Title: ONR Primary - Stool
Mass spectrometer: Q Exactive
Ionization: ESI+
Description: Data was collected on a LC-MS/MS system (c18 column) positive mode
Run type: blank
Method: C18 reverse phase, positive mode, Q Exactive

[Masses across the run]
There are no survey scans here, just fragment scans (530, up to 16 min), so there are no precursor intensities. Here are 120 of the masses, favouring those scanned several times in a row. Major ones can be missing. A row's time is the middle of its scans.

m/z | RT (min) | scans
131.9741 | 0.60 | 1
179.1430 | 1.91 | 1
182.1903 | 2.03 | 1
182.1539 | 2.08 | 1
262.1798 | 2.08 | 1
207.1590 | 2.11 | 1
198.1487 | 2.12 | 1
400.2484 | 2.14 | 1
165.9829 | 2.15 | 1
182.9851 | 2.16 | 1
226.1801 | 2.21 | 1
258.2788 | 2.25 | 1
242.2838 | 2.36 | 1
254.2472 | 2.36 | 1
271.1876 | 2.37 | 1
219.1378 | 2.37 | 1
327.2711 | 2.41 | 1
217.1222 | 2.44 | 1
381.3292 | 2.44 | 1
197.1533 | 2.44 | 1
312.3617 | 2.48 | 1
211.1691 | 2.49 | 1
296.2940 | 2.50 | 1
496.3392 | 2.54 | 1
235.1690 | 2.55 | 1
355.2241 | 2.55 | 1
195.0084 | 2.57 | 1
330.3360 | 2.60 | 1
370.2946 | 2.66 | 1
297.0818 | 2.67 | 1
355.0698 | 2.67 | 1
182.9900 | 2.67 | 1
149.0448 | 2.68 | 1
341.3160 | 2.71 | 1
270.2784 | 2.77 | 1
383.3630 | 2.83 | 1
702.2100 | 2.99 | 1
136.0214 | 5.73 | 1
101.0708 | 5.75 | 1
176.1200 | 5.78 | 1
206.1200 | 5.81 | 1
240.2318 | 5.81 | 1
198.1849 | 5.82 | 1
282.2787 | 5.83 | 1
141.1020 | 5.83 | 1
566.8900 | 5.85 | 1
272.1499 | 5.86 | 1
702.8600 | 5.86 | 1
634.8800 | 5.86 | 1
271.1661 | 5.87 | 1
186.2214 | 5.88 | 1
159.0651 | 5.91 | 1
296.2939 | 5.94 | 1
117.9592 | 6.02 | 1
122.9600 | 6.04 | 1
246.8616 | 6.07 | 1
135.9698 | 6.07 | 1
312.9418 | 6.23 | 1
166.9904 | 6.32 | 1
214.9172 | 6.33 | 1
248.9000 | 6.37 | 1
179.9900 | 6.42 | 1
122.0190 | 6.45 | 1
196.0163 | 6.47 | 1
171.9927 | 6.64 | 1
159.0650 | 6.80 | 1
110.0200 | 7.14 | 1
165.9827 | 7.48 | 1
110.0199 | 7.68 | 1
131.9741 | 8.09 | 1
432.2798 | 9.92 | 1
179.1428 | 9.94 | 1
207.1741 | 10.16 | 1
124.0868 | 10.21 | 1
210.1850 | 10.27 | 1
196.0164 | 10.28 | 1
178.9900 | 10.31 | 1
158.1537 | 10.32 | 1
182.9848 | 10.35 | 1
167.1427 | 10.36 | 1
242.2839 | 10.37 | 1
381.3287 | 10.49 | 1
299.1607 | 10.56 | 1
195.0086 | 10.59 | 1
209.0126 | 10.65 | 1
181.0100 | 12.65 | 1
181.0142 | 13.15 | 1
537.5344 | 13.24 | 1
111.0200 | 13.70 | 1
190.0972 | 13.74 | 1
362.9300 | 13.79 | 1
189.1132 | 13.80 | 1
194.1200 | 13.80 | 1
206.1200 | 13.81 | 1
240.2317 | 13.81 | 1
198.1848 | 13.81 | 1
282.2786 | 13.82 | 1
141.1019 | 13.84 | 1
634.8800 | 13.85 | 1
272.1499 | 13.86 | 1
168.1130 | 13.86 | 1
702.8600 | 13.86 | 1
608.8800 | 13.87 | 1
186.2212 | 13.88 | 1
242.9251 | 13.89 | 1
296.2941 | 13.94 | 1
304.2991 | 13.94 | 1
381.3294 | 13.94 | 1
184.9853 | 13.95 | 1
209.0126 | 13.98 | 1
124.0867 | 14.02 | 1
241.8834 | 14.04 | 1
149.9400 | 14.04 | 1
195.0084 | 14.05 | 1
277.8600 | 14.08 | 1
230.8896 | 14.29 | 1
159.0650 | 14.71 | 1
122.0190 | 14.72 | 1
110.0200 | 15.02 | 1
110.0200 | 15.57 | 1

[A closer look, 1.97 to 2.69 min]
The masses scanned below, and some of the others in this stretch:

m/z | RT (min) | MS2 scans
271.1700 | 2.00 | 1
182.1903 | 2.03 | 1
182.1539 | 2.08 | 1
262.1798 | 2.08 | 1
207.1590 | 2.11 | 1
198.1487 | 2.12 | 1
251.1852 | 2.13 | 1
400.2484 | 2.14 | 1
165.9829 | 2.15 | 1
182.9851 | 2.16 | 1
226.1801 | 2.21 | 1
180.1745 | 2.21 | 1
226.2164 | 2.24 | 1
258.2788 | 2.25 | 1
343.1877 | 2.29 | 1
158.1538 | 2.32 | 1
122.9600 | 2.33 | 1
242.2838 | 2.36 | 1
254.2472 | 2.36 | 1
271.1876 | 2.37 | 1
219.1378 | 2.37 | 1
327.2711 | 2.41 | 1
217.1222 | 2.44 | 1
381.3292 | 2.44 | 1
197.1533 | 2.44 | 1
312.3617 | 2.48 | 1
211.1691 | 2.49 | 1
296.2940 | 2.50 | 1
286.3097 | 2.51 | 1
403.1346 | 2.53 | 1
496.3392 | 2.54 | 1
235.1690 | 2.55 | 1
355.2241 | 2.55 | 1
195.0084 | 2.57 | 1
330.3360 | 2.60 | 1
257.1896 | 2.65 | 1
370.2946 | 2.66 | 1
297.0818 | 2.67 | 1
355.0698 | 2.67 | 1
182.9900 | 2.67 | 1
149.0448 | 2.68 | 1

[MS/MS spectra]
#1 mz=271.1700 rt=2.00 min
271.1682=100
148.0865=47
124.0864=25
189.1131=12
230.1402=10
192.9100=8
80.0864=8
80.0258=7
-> Formula: undetermined. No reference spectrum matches.

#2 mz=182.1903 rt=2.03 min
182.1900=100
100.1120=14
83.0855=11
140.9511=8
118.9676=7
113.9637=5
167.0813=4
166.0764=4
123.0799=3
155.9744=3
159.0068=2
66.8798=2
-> The ion is C12H24N+.

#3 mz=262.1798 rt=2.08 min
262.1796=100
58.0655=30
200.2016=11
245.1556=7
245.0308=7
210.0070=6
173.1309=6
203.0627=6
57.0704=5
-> The ion is C16H24NO2+.

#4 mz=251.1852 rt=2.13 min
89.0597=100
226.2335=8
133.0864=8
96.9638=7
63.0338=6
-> C12H27O5+; most likely C12H26O5 as [M+H]+. No structure assigned. Estimated probability 0.90. Likely class: Organooxygen compounds.
Assigned peaks: 89.0597: C4H9O2+ (loss of C8H18O3); 133.0864: C6H13O3+ (loss of C6H14O2)

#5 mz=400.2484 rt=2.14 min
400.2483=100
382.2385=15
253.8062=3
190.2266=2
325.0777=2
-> Ion formula probably C24H34NO4+. Estimated probability 0.56.
Chance of each structure for C24H33NO4 [M+H]+: 0.14 CC1=C2CC3C(CC2(C)CCC1)OC(=O)C3CN(C)CC(O)c1ccc(O)cc1; 0.86 other
Assigned peaks: 382.2385: C24H32NO3+ (loss of H2O); 400.2483: precursor

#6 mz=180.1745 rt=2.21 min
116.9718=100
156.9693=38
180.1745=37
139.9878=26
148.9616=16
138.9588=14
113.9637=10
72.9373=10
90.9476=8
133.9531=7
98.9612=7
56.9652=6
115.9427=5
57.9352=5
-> The ion is C12H22N+. May be an in-source fragment. Much of the strong signal is not assigned to this ion.

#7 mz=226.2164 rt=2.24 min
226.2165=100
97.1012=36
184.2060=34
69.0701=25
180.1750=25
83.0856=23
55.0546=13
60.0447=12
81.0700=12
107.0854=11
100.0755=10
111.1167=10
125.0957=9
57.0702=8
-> C14H28NO+; most likely C14H27NO as [M+H]+. No structure assigned. Estimated probability 0.79.
Assigned peaks: 55.0546: C4H7+ (loss of C10H21NO); 57.0702: C4H9+ (loss of C10H19NO); 60.0447: C2H6NO+ (loss of C12H22); 69.0701: C5H9+ (loss of C9H19NO); 81.0700: C6H9+ (loss of C8H19NO); 83.0856: C6H11+ (loss of C8H17NO); 97.1012: C7H13+ (loss of C7H15NO); 100.0755: C5H10NO+ (loss of C9H18); 107.0854: C8H11+; 111.1167: C8H15+ (loss of C6H13NO); 125.0957: C8H13O+ (loss of C6H15N); 180.1750: C12H22N+ (loss of C2H6O); 184.2060: C12H26N+ (loss of C2H2O); 226.2165: precursor

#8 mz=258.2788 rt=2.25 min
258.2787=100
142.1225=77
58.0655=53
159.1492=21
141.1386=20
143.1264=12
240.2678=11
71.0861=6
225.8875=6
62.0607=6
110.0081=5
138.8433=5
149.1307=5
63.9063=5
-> Ion formula probably C16H36NO+.

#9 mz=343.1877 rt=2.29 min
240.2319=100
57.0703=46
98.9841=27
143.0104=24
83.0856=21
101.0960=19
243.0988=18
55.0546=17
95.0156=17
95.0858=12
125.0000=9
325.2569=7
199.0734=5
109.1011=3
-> Ion formula probably C14H32O7P+. Estimated probability 0.54.
Chance of each structure for C14H31O7P [M+H]+: 0.14 bis(2-butoxyethyl) 2-hydroxyethyl phosphate, CCCCOCCOP(=O)(OCCO)OCCOCCCC; 0.86 other
Assigned peaks: 55.0546: C4H7+; 57.0703: C4H9+; 83.0856: C6H11+; 95.0858: C7H11+; 98.9841: H4O4P+; 101.0960: C6H13O+; 125.0000: C2H6O4P+; 143.0104: C2H8O5P+; 199.0734: C6H16O5P+ (loss of C8H16O2); 243.0988: C8H20O6P+ (loss of C6H12O)

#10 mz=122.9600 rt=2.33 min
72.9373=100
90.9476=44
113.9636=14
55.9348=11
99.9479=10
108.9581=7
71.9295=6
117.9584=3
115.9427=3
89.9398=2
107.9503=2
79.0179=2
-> Likely inorganic or metal-containing ion. Estimated probability 0.80.

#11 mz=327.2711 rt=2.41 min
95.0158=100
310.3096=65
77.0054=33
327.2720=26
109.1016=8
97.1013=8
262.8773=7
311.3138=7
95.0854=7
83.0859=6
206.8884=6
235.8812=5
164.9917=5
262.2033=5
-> Formula: undetermined. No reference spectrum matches.

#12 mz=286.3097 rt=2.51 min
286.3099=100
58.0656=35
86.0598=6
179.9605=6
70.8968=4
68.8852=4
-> C18H40NO+; most likely C18H39NO as [M+H]+. No structure assigned. Estimated probability 0.71.
Assigned peaks: 58.0656: C3H8N+; 286.3099: precursor

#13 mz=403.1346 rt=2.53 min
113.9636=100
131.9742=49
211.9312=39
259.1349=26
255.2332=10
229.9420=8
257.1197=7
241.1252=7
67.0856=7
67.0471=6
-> Probably not a sample metabolite as such: iron adduct ion, FeC16H31N2O4S+. Estimated probability 0.83.

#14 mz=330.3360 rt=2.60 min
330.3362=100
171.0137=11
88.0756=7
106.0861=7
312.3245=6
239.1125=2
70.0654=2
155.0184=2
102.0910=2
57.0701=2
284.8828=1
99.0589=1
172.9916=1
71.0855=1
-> The ion is C20H44NO2+. Estimated probability 1.00.
Assigned peaks: 57.0701: C4H9+; 71.0855: C5H11+; 312.3245: C20H42NO+ (loss of H2O); 330.3362: precursor

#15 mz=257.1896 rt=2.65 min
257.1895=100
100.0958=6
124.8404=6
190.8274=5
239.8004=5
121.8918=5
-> Ion formula probably C18H25O+.

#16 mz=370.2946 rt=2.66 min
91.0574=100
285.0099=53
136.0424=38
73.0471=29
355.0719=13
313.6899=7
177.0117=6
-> Likely siloxane background ion. Estimated probability 0.95.

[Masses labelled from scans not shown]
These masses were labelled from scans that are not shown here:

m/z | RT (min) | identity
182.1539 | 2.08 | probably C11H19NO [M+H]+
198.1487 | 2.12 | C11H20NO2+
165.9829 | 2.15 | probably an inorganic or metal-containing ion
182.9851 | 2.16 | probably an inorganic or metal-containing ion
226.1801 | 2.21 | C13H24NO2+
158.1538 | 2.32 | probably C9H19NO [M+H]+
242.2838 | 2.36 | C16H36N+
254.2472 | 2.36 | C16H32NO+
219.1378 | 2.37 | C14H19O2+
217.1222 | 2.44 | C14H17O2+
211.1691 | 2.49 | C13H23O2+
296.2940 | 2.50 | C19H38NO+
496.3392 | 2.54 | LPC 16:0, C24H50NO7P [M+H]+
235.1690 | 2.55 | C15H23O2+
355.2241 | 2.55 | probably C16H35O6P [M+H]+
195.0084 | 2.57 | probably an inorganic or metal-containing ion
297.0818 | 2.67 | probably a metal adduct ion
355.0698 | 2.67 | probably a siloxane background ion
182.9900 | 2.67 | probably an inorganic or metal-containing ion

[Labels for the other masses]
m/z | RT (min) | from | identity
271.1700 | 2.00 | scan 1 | no label
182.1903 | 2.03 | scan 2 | probably C12H24N+
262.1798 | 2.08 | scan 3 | probably C16H24NO2+
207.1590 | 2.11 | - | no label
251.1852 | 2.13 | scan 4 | probably C12H26O5 [M+H]+
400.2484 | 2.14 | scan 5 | tentatively C24H34NO4+
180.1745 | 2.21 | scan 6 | probably C12H22N+ (the spectrum may be mixed)
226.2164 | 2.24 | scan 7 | probably C14H27NO [M+H]+
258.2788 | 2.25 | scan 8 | tentatively C16H36NO+
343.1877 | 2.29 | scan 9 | tentatively C14H32O7P+
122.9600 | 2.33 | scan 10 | probably an inorganic or metal-containing ion
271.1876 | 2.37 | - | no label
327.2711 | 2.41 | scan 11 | no label
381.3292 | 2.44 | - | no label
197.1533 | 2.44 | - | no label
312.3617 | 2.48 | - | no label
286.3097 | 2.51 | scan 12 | probably C18H39NO [M+H]+
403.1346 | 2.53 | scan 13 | probably an iron adduct ion
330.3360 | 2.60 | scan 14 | C20H44NO2+
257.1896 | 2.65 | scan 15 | tentatively C18H25O+
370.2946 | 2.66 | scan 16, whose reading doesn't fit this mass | no label
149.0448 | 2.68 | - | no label